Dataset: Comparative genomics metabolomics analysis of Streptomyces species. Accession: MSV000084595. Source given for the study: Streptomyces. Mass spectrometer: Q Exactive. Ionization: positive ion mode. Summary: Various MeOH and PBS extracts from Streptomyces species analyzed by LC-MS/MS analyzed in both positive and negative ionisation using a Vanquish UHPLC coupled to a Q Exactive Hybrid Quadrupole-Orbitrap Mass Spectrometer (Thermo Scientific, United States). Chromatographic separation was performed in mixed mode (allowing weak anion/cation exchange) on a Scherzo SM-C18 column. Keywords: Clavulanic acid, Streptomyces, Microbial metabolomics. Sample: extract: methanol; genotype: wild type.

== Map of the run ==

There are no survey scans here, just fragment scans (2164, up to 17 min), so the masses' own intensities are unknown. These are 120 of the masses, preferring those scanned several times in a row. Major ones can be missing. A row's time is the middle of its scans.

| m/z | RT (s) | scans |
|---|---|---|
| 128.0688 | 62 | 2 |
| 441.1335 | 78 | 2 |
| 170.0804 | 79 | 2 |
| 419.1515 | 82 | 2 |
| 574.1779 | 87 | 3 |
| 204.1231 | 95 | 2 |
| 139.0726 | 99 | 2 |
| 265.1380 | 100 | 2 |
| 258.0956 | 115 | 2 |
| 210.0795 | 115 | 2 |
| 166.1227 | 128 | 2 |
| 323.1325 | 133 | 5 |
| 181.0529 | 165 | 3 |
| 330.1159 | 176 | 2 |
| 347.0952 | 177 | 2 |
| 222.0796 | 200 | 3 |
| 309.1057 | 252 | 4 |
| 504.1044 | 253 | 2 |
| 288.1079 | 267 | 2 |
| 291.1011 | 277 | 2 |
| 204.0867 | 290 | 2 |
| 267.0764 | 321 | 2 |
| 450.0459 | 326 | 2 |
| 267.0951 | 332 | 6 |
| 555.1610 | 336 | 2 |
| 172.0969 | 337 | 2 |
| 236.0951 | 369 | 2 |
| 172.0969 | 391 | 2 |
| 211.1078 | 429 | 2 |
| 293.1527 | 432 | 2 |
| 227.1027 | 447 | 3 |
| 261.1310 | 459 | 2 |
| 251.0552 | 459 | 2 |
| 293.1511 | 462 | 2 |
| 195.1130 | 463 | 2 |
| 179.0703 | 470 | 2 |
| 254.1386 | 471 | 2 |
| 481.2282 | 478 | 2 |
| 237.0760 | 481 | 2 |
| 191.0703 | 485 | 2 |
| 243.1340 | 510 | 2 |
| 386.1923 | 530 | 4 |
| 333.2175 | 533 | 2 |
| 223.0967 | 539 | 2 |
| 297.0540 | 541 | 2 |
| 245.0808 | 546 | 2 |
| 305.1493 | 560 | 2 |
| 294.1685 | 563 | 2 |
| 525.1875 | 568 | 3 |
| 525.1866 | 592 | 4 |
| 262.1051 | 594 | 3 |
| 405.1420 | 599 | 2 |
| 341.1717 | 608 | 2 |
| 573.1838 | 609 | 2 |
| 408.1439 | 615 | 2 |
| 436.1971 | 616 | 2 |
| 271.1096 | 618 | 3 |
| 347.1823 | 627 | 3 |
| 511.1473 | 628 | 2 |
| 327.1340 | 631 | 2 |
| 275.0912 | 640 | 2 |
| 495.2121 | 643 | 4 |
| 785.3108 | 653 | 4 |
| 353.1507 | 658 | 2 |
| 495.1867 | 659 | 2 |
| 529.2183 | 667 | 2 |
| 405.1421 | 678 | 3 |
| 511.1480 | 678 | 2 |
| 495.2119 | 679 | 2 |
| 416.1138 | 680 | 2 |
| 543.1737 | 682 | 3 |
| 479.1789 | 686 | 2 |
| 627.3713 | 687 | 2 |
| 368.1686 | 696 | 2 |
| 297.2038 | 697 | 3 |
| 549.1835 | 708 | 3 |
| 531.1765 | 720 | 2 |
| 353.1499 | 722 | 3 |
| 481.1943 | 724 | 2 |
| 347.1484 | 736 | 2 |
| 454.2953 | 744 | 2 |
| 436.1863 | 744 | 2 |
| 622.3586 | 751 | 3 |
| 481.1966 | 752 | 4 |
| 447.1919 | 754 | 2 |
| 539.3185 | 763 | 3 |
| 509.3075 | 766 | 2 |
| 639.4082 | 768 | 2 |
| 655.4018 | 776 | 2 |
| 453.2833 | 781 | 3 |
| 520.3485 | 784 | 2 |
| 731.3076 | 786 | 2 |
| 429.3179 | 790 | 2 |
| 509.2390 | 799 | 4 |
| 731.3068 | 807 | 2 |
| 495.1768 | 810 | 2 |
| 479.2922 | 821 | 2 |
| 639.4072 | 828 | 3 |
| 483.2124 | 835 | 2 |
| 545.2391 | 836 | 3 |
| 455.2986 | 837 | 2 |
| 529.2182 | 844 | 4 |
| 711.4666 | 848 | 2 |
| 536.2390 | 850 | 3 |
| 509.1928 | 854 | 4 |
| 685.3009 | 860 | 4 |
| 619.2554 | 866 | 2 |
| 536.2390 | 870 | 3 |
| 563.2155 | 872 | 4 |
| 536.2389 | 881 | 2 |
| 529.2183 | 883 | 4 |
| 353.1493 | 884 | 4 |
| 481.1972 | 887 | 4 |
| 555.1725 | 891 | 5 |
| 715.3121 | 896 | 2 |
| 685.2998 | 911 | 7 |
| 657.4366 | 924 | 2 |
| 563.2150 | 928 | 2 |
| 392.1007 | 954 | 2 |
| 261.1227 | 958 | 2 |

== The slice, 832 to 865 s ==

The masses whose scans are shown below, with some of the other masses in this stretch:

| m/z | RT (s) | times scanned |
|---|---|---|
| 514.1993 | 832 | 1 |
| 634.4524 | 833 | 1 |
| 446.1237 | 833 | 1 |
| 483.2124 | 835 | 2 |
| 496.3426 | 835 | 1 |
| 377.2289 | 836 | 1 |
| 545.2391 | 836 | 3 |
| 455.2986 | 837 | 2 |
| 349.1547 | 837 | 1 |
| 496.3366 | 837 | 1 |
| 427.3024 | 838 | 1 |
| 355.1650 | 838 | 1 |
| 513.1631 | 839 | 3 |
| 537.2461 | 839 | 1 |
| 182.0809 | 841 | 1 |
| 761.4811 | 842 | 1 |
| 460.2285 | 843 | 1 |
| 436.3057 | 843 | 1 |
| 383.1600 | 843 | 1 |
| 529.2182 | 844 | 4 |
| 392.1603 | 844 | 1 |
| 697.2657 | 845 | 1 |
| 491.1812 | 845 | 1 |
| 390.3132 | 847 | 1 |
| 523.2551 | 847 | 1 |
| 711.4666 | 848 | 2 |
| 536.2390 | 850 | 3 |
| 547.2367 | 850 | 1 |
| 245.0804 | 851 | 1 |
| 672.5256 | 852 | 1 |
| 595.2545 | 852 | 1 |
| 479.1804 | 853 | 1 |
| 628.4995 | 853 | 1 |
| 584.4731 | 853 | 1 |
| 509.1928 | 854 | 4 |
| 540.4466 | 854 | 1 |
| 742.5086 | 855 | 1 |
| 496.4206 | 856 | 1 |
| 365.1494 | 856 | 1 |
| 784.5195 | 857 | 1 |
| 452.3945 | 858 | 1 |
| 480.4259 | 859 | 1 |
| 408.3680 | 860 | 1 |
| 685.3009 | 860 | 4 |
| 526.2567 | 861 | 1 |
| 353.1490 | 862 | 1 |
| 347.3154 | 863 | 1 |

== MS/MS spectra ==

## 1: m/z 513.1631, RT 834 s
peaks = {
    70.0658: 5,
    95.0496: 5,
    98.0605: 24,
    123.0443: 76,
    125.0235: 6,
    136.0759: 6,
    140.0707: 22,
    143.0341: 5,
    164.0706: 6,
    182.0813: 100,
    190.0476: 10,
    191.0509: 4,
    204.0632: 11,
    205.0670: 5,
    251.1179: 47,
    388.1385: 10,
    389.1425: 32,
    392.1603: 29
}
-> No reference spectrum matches. No confident formula. Fragments with one fitting formula: 143.0341 C6H7O4+, 140.0707 C7H10NO2+, 136.0759 C8H10NO+, 125.0235 C6H5O3+, 123.0443 C7H7O2+, 98.0605 C5H8NO+, 95.0496 C6H7O+.

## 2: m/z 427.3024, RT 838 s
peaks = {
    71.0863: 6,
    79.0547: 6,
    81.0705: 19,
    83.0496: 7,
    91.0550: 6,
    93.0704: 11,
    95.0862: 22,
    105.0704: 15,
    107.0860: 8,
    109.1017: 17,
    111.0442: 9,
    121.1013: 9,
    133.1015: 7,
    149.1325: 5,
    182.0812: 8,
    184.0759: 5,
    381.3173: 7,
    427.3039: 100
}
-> Tentative composition C20H39N6O4+. A better scan would help confirm this. (p = 0.71).
Possible structures for C20H38N6O4 [M+H]+ (probability): leupeptin, CC(=O)NC(CC(C)C)C(=O)NC(CC(C)C)C(=O)NC(C=O)CCCNC(=N)N (0.44); none of these (0.56)
Annotated peaks: 71.0863 C5H11+; 79.0547 C6H7+; 81.0705 C6H9+; 83.0496 C5H7O+; 91.0550 C7H7+; 93.0704 C7H9+; 95.0862 C7H11+; 105.0704 C8H9+; 107.0860 C8H11+; 109.1017 C8H13+; 111.0442 C6H7O2+; 121.1013 C9H13+; 133.1015 C10H13+; 149.1325 C11H17+; 182.0812 C9H12NO3+; 184.0759 C12H10NO+; 427.3039 C20H39N6O4+ (precursor)

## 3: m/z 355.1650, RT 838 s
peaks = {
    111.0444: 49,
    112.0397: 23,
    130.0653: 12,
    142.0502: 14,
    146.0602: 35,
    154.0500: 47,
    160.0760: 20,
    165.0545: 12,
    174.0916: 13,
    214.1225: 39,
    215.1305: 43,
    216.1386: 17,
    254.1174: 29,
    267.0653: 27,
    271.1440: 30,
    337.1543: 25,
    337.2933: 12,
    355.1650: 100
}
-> The ion is C20H23N2O4+. A better scan would help confirm this. (p = 0.92).
Annotated peaks: 111.0444 C6H7O2+; 112.0397 C5H6NO2+; 130.0653 C9H8N+; 142.0502 C6H8NO3+; 146.0602 C9H8NO+; 154.0500 C7H8NO3+; 160.0760 C10H10NO+ (C10H13NO3 lost); 165.0545 C9H9O3+ (C11H14N2O lost); 174.0916 C11H12NO+ (C9H11NO3 lost); 214.1225 C14H16NO+ (C6H7NO3 lost); 215.1305 C14H17NO+•; 216.1386 C14H18NO+ (C6H5NO3 lost); 254.1174 C16H16NO2+ (C4H7NO2 lost); 267.0653 C16H11O4+ (C4H12N2 lost); 271.1440 C16H19N2O2+ (C4H4O2 lost); 355.1650 C20H23N2O4+ (precursor)

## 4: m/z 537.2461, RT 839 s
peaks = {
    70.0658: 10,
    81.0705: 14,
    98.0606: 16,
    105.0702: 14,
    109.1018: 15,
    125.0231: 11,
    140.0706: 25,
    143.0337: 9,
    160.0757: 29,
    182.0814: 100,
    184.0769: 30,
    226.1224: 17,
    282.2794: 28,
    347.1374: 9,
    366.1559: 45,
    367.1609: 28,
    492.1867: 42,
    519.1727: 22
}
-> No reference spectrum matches. No confident formula. Fragments with one fitting formula: 160.0757 C10H10NO+, 140.0706 C7H10NO2+, 109.1018 C8H13+, 105.0702 C8H9+, 98.0606 C5H8NO+, 81.0705 C6H9+.

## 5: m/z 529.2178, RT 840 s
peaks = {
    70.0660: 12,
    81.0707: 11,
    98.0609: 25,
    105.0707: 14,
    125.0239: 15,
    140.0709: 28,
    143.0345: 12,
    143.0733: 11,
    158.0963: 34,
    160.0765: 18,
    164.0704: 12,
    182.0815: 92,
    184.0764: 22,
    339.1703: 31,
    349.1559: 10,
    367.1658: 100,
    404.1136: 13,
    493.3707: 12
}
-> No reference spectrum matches. No confident formula. Losses from the precursor: C6H10O5 to 367.1658. Fragments with one fitting formula: 143.0345 C6H7O4+, 140.0709 C7H10NO2+, 125.0239 C6H5O3+.

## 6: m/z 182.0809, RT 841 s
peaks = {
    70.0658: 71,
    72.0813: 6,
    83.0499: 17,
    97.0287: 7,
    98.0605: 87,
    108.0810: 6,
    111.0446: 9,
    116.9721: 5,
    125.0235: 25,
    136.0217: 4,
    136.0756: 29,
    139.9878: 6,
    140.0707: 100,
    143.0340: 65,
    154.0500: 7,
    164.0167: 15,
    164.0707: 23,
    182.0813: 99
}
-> The ion is C9H12NO3+. (p = 0.99).
Annotated peaks: 70.0658 C4H8N+ (C5H4O3 lost); 83.0499 C5H7O+ (C4H5NO2 lost); 97.0287 C5H5O2+ (C4H7NO lost); 98.0605 C5H8NO+ (C4H4O2 lost); 108.0810 C7H10N+ (C2H2O3 lost); 111.0446 C6H7O2+ (C3H5NO lost); 125.0235 C6H5O3+ (C3H7N lost); 136.0756 C8H10NO+ (CH2O2 lost); 140.0707 C7H10NO2+ (C2H2O lost); 154.0500 C7H8NO3+ (C2H4 lost); 164.0707 C9H10NO2+ (H2O lost); 182.0813 C9H12NO3+ (precursor)

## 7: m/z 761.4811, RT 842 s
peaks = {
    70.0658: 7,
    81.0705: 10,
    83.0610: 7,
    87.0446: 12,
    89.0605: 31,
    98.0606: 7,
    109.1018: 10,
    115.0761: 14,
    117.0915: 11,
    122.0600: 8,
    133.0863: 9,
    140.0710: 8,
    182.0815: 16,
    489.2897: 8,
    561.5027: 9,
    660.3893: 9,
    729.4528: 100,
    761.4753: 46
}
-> The ion is C41H70NaO11+. A better scan would help confirm this.

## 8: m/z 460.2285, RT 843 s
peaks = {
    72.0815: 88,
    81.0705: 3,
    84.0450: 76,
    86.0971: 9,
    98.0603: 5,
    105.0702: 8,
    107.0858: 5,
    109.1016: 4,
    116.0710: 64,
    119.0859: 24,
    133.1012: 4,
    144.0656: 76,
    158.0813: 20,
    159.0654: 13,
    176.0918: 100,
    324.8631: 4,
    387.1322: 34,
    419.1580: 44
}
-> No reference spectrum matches. No confident formula. Fragments with one fitting formula: 159.0654 C7H11O4+, 158.0813 C7H12NO3+, 144.0656 C6H10NO3+, 119.0859 C9H11+, 116.0710 C5H10NO2+, 107.0858 C8H11+, 105.0702 C8H9+, 86.0971 C5H12N+, 84.0450 C4H6NO+.

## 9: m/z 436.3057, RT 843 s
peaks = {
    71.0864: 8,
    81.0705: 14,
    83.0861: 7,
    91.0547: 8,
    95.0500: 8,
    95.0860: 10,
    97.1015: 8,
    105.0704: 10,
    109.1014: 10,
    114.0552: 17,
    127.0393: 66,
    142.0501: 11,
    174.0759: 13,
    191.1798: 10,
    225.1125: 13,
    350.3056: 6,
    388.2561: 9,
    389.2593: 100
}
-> Tentative composition C25H42NO5+. (p = 0.58).
Annotated peaks: 71.0864 C5H11+; 81.0705 C6H9+; 83.0861 C6H11+; 91.0547 C7H7+; 95.0500 C6H7O+; 95.0860 C7H11+; 97.1015 C7H13+; 105.0704 C8H9+; 109.1014 C8H13+; 114.0552 C5H8NO2+; 127.0393 C6H7O3+; 142.0501 C6H8NO3+; 174.0759 C7H12NO4+; 191.1798 C14H23+; 225.1125 C12H17O4+; 350.3056 C22H40NO2+ (C3H2O3 lost)

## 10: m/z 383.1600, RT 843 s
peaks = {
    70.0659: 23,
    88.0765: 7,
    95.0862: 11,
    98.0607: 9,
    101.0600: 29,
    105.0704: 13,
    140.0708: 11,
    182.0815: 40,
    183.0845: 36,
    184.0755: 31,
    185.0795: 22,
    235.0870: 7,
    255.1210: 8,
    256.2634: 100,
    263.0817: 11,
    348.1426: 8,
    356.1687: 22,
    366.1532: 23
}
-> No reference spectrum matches. No confident formula. Fragments with one fitting formula: 140.0708 C7H10NO2+, 105.0704 C8H9+, 101.0600 C5H9O2+, 98.0607 C5H8NO+, 95.0862 C7H11+.

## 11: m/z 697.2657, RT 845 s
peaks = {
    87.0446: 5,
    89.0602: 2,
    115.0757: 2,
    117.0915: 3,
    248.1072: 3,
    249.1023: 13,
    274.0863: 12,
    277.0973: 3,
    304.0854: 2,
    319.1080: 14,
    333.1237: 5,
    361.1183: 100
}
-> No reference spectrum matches. Candidate ion formulas, none certain: C28H45N2O18+ 0.24.

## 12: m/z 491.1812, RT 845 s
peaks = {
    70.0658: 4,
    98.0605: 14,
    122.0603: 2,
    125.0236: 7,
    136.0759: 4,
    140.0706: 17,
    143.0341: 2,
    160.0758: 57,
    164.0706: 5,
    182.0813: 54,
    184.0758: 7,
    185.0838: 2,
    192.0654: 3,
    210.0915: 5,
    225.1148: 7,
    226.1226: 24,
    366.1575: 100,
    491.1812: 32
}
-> The ion is C27H27N2O7+. (p = 0.95).
Annotated peaks: 70.0658 C4H8N+; 98.0605 C5H8NO+; 125.0236 C6H5O3+; 136.0759 C8H10NO+; 140.0706 C7H10NO2+; 160.0758 C10H10NO+; 164.0706 C9H10NO2+; 182.0813 C9H12NO3+; 184.0758 C12H10NO+; 210.0915 C14H12NO+; 226.1226 C15H16NO+; 366.1575 C21H22N2O4+•; 491.1812 C27H27N2O7+ (precursor)

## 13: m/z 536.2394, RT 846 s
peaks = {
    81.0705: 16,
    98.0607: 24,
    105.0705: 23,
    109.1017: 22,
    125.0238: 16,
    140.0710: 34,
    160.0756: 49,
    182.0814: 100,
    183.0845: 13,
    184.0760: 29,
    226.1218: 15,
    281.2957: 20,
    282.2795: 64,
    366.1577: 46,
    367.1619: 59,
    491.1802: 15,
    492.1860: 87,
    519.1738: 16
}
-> Tentative composition C29H34N3O7+. Another ion of the same compound would help confirm this. (p = 0.57).
Annotated peaks: 81.0705 C6H9+; 98.0607 C5H8NO+; 105.0705 C8H9+; 109.1017 C8H13+; 125.0238 C6H5O3+; 140.0710 C7H10NO2+; 160.0756 C10H10NO+; 182.0814 C9H12NO3+; 184.0760 C12H10NO+; 366.1577 C21H22N2O4+•

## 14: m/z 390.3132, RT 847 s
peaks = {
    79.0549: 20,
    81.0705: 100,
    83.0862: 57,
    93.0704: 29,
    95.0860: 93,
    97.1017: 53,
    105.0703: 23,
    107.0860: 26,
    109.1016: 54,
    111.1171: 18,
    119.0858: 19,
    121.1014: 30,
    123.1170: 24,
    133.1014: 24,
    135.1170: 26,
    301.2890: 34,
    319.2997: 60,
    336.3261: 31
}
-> Tentative composition C23H45KNO+. Another ion of the same compound would help confirm this. (p = 0.62).
Annotated peaks: 79.0549 C6H7+; 81.0705 C6H9+; 83.0862 C6H11+; 93.0704 C7H9+; 95.0860 C7H11+; 97.1017 C7H13+; 105.0703 C8H9+; 107.0860 C8H11+; 109.1016 C8H13+; 111.1171 C8H15+; 119.0858 C9H11+; 121.1014 C9H13+; 123.1170 C9H15+; 133.1014 C10H13+; 135.1170 C10H15+; 301.2890 C22H37+; 319.2997 C22H39O+; 336.3261 C22H42NO+ (CH3K lost)

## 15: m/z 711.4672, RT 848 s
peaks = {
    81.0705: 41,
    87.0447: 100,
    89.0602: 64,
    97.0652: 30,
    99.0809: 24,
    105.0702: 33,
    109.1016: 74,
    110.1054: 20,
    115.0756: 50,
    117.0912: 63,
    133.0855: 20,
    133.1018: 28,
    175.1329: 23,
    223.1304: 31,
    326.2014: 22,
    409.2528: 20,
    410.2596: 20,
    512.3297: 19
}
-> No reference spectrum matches. No confident formula. Fragments with one fitting formula: 133.1018 C10H13+, 117.0912 C6H13O2+, 115.0756 C6H11O2+, 109.1016 C8H13+, 105.0702 C8H9+, 99.0809 C6H11O+, 97.0652 C6H9O+, 89.0602 C4H9O2+, 87.0447 C4H7O2+, 81.0705 C6H9+.

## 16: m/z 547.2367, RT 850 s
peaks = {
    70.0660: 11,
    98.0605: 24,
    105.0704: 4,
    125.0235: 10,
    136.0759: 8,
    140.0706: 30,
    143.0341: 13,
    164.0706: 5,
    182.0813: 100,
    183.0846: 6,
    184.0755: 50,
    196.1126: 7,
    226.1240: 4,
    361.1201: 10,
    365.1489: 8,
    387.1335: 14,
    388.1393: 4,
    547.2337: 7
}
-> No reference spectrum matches. No confident formula. Fragments with one fitting formula: 143.0341 C6H7O4+, 140.0706 C7H10NO2+, 136.0759 C8H10NO+, 125.0235 C6H5O3+, 98.0605 C5H8NO+.

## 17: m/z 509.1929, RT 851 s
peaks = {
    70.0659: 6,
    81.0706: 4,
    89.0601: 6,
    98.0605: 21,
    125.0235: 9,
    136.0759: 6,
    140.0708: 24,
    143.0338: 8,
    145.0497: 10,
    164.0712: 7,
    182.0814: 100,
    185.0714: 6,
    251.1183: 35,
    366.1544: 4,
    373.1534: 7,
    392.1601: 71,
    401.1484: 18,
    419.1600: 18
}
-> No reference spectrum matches. No confident formula. Fragments with one fitting formula: 145.0497 C6H9O4+, 140.0708 C7H10NO2+, 136.0759 C8H10NO+, 125.0235 C6H5O3+, 98.0605 C5H8NO+, 89.0601 C4H9O2+.

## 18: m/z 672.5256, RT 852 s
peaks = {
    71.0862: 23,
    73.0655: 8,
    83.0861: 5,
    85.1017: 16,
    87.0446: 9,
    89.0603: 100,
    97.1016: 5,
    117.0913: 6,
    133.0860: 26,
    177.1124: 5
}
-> [M+NH4]+ of C34H70O11; a weak lead is CCCCCCCCCCCCCCOCCOCCOCCOCCOCCOCCOCCOCCOCCOCCO or something close to it. (p = 0.59).
Annotated peaks: 71.0862 C5H11+; 73.0655 C4H9O+; 83.0861 C6H11+; 85.1017 C6H13+; 87.0446 C4H7O2+; 89.0603 C4H9O2+; 97.1016 C7H13+; 117.0913 C6H13O2+; 133.0860 C6H13O3+; 177.1124 C8H17O4+

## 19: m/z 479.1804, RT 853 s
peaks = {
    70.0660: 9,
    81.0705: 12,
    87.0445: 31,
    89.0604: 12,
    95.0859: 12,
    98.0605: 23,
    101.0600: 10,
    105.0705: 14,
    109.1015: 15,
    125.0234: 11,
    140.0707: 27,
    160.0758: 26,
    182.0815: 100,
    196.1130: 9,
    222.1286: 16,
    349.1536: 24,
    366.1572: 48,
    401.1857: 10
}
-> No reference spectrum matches. No confident formula. Fragments with one fitting formula: 160.0758 C10H10NO+, 140.0707 C7H10NO2+, 125.0234 C6H5O3+, 109.1015 C8H13+, 105.0705 C8H9+, 101.0600 C5H9O2+, 98.0605 C5H8NO+, 95.0859 C7H11+, 89.0604 C4H9O2+, 87.0445 C4H7O2+, 81.0705 C6H9+.

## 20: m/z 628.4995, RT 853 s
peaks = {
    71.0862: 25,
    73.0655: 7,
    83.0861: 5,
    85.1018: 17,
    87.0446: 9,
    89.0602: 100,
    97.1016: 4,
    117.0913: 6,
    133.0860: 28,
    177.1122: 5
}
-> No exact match. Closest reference: Polidocanol, CCCCCCCCCCCCOCCOCCOCCOCCOCCOCCOCCOCCOCCO ([M+NH4]+ 600.4681), shifted by +28.0313 (+C2H4). (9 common, 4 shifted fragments) Ion C32H70NO10+, neutral C32H66O10. Suggests C2H4 more (chain two carbons longer, or two methyls). The link is tentative.
Annotated peaks: 71.0862 C5H11+; 73.0655 C4H9O+; 83.0861 C6H11+; 85.1018 C6H13+; 87.0446 C4H7O2+; 89.0602 C4H9O2+; 97.1016 C7H13+; 117.0913 C6H13O2+; 133.0860 C6H13O3+; 177.1122 C8H17O4+

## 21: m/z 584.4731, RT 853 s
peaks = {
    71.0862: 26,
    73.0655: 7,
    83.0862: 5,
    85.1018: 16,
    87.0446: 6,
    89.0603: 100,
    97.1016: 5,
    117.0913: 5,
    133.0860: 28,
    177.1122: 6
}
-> [M+NH4]+ of C30H62O9; a weak lead is CCCCCCCCCCCCCCOCCOCCOCCOCCOCCOCCOCCOCCO or something close to it. (p = 0.60). Likely class: Organooxygen compounds.
Annotated peaks: 71.0862 C5H11+; 73.0655 C4H9O+; 83.0862 C6H11+; 85.1018 C6H13+; 87.0446 C4H7O2+; 89.0603 C4H9O2+; 97.1016 C7H13+; 117.0913 C6H13O2+; 133.0860 C6H13O3+; 177.1122 C8H17O4+

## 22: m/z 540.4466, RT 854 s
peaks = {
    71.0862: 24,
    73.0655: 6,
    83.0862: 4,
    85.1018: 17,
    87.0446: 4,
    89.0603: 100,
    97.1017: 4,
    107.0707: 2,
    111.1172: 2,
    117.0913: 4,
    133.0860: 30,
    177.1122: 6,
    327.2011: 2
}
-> [M+NH4]+ of C28H58O8; a weak lead is CCCCCCCCCCCCCCOCCOCCOCCOCCOCCOCCOCCO or something close to it. (p = 0.53).
Annotated peaks: 71.0862 C5H11+; 73.0655 C4H9O+; 83.0862 C6H11+; 85.1018 C6H13+; 87.0446 C4H7O2+; 97.1017 C7H13+

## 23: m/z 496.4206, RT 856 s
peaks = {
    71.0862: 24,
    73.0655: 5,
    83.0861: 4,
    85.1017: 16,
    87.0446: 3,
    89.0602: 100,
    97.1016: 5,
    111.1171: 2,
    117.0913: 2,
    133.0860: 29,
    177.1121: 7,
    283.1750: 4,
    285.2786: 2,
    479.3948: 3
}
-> [M+NH4]+ of C26H54O7; a weak lead is 3,6,9,12,15,18-Hexaoxadotriacontan-1-ol, CCCCCCCCCCCCCCOCCOCCOCCOCCOCCOCCO or something close to it. (p = 0.58).
Annotated peaks: 71.0862 C5H11+; 73.0655 C4H9O+; 83.0861 C6H11+; 85.1017 C6H13+; 97.1016 C7H13+

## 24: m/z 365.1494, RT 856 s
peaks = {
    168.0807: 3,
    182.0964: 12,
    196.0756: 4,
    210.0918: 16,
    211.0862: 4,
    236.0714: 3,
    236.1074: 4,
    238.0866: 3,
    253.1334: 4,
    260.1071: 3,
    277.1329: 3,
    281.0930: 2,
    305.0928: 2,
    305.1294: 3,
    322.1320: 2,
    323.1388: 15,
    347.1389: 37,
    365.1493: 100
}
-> Ion C21H21N2O4+, likely [M+H]+ of C21H20N2O4; structure open. (p = 0.88).
Annotated peaks: 168.0807 C12H10N+ (C9H11NO4 lost); 182.0964 C13H12N+ (C8H9NO4 lost); 196.0756 C13H10NO+ (C8H11NO3 lost); 210.0918 C14H12NO+ (C7H9NO3 lost); 211.0862 C13H11N2O+ (C8H10O3 lost); 236.0714 C15H10NO2+ (C6H11NO2 lost); 236.1074 C16H14NO+ (C5H7NO3 lost); 238.0866 C15H12NO2+ (C6H9NO2 lost); 253.1334 C16H17N2O+ (C5H4O3 lost); 260.1071 C18H14NO+ (C3H7NO3 lost); 281.0930 C16H13N2O3+ (C5H8O lost); 305.0928 C18H13N2O3+ (C3H8O lost); 305.1294 C19H17N2O2+ (C2H4O2 lost); 347.1389 C21H19N2O3+ (H2O lost); 365.1493 C21H21N2O4+ (precursor)

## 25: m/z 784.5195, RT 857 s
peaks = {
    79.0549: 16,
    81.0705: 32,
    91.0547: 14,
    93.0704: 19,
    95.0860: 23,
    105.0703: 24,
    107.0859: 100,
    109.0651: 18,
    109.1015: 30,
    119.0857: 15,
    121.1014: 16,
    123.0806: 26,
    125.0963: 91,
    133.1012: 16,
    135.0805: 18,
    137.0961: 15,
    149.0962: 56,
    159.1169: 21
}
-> [M+NH4]+ of C42H70O12; a weak lead is COC1CC(CC2CCC(C)C(C(C)C(=O)O)O2)OC2(OC(C)(C3CCC(C)(C4OC(C5OC(O)(COC(C)=O)C(C)CC5C)CC4C)O3)CC2C)C1C or something close to it. (p = 0.52).
Possible structures for C42H70O12 [M+NH4]+ (probability): COC1CC(CC2CCC(C)C(C(C)C(=O)O)O2)OC2(OC(C)(C3CCC(C)(C4OC(C5OC(O)(COC(C)=O)C(C)CC5C)CC4C)O3)CC2C)C1C (0.39); none of these (0.61)
Annotated peaks: 79.0549 C6H7+; 81.0705 C6H9+; 91.0547 C7H7+; 93.0704 C7H9+; 95.0860 C7H11+; 105.0703 C8H9+; 107.0859 C8H11+; 109.0651 C7H9O+; 109.1015 C8H13+; 119.0857 C9H11+; 121.1014 C9H13+; 123.0806 C8H11O+; 125.0963 C8H13O+; 133.1012 C10H13+; 135.0805 C9H11O+; 137.0961 C9H13O+; 149.0962 C10H13O+; 159.1169 C12H15+

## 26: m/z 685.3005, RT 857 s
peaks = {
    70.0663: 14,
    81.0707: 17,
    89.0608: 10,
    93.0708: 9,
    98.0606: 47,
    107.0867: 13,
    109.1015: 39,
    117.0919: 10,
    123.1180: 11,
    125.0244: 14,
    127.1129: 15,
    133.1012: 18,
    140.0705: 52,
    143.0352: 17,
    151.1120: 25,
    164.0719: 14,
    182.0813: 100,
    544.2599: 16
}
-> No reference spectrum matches. No confident formula. Fragments with one fitting formula: 151.1120 C10H15O+, 140.0705 C7H10NO2+, 133.1012 C10H13+, 109.1015 C8H13+, 98.0606 C5H8NO+.

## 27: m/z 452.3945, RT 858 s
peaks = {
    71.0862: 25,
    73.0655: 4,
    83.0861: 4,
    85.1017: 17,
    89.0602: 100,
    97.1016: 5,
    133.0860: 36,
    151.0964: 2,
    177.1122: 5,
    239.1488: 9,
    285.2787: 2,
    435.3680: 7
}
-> [M+NH4]+ of C24H50O6; a weak lead is CCCCCCCCCCCCCCOCCOCCOCCOCCOCCO or something close to it. (p = 0.66).
Annotated peaks: 71.0862 C5H11+; 83.0861 C6H11+; 85.1017 C6H13+; 97.1016 C7H13+; 239.1488 C10H23O6+; 435.3680 C24H51O6+ (NH3 lost)

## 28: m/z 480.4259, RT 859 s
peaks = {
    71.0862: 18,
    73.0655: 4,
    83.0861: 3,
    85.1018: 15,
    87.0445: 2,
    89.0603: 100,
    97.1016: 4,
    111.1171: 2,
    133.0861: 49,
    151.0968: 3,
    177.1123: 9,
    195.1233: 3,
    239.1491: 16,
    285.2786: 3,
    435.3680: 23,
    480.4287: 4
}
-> [M+NH4]+ of C26H54O6; a weak lead is 2-[2-[2-[2-(2-hexadecoxyethoxy)ethoxy]ethoxy]ethoxy]ethanol, CCCCCCCCCCCCCCCCOCCOCCOCCOCCOCCO or something close to it. (p = 0.57).
Annotated peaks: 71.0862 C5H11+; 85.1018 C6H13+; 97.1016 C7H13+; 239.1491 C10H23O6+; 435.3680 C24H51O6+ (C2H7N lost); 480.4287 C26H58NO6+ (precursor)

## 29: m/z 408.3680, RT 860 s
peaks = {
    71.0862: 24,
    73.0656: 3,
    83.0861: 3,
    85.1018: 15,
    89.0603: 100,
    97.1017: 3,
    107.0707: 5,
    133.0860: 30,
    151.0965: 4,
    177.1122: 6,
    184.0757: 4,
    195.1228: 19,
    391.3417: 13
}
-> [M+NH4]+ of C22H46O5; a weak lead is 2-[2-[2-(2-tetradecoxyethoxy)ethoxy]ethoxy]ethanol, CCCCCCCCCCCCCCOCCOCCOCCOCCO or something close to it. (p = 0.63).
Annotated peaks: 71.0862 C5H11+; 85.1018 C6H13+; 107.0707 C4H11O3+; 151.0965 C6H15O4+; 195.1228 C8H19O5+; 391.3417 C22H47O5+ (NH3 lost)

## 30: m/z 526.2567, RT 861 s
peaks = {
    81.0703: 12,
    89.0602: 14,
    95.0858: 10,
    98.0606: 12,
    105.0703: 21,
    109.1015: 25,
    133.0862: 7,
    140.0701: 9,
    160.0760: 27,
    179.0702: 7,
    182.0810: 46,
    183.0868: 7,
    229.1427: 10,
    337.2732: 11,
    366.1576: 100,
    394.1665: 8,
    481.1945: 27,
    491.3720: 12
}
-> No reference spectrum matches. No confident formula. Fragments with one fitting formula: 133.0862 C6H13O3+, 109.1015 C8H13+, 105.0703 C8H9+, 98.0606 C5H8NO+, 95.0858 C7H11+, 89.0602 C4H9O2+, 81.0703 C6H9+.

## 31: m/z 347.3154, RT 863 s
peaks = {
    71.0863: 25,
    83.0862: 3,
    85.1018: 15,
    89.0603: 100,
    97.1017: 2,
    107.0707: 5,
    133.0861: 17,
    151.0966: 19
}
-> [M+H]+ of C20H42O4; probably 2-[2-(2-tetradecoxyethoxy)ethoxy]ethanol, CCCCCCCCCCCCCCOCCOCCOCCO or a near isomer. (p = 0.70).
Annotated peaks: 71.0863 C5H11+; 85.1018 C6H13+; 107.0707 C4H11O3+; 151.0966 C6H15O4+ (C14H28 lost)

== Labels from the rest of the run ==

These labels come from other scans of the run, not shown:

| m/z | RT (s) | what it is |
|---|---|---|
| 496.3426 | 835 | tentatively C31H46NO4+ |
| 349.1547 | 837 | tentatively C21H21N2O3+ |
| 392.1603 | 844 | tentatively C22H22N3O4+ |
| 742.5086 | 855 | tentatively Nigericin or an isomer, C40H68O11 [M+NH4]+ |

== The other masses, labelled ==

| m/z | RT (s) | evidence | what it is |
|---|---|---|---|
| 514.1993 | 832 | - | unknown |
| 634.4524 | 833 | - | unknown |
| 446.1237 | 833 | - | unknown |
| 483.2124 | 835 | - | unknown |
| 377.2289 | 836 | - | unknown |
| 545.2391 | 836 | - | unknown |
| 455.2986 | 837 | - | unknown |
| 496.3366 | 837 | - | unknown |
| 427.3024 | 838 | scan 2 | tentatively C20H39N6O4+ |
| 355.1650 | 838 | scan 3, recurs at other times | probably C20H23N2O4+ (perhaps background, or a peak's tail) |
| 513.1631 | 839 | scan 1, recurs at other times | unknown (perhaps background, or a peak's tail) |
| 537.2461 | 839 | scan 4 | unknown |
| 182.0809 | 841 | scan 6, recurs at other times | C9H12NO3+ (perhaps background, or a peak's tail) |
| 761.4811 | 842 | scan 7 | probably C41H70NaO11+ |
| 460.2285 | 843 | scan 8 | unknown |
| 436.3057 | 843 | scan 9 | tentatively C25H42NO5+ |
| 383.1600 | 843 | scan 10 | unknown |
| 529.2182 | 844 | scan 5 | unknown |
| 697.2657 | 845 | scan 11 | unknown |
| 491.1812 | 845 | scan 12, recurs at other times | C27H27N2O7+ (perhaps background, or a peak's tail) |
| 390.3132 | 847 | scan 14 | tentatively C23H45KNO+ |
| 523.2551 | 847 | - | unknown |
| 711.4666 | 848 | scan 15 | unknown |
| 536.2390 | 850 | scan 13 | tentatively C29H34N3O7+ |
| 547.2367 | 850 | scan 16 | unknown |
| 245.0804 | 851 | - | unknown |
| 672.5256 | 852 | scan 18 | tentatively CCCCCCCCCCCCCCOCCOCCOCCOCCOCCOCCOCCOCCOCCOCCO or an isomer, C34H70O11 [M+NH4]+, usually a lab contaminant |
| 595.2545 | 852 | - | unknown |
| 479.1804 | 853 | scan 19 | unknown |
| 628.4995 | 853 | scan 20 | probably C32H66O10 [M+NH4]+, in a PEG-type series, so probably a contaminant |
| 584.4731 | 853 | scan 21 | tentatively CCCCCCCCCCCCCCOCCOCCOCCOCCOCCOCCOCCOCCO or an isomer, C30H62O9 [M+NH4]+, usually a lab contaminant |
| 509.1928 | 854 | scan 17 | unknown |
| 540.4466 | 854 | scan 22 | tentatively CCCCCCCCCCCCCCOCCOCCOCCOCCOCCOCCOCCO or an isomer, C28H58O8 [M+NH4]+, usually a lab contaminant |
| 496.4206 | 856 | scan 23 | tentatively 3,6,9,12,15,18-Hexaoxadotriacontan-1-ol or an isomer, C26H54O7 [M+NH4]+, usually a lab contaminant |
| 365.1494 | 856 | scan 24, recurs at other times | probably C21H20N2O4 [M+H]+ (perhaps background, or a peak's tail) |
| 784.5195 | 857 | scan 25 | tentatively COC1CC(CC2CCC(C)C(C(C)C(=O)O)O2)OC2(OC(C)(C3CCC(C)(C4OC(C5OC(O)(COC(C)=O)C(C)CC5C)CC4C)O3)CC2C)C1C or an isomer, C42H70O12 [M+NH4]+ |
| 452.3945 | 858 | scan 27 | tentatively CCCCCCCCCCCCCCOCCOCCOCCOCCOCCO or an isomer, C24H50O6 [M+NH4]+, usually a lab contaminant |
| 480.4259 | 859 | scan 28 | tentatively 2-[2-[2-[2-(2-hexadecoxyethoxy)ethoxy]ethoxy]ethoxy]ethanol or an isomer, C26H54O6 [M+NH4]+, usually a lab contaminant |
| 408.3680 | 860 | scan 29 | tentatively 2-[2-[2-(2-tetradecoxyethoxy)ethoxy]ethoxy]ethanol or an isomer, C22H46O5 [M+NH4]+, usually a lab contaminant |
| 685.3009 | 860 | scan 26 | unknown |
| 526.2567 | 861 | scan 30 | unknown |
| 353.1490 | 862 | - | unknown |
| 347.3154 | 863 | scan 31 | likely 2-[2-(2-tetradecoxyethoxy)ethoxy]ethanol or an isomer, C20H42O4 [M+H]+, usually a lab contaminant |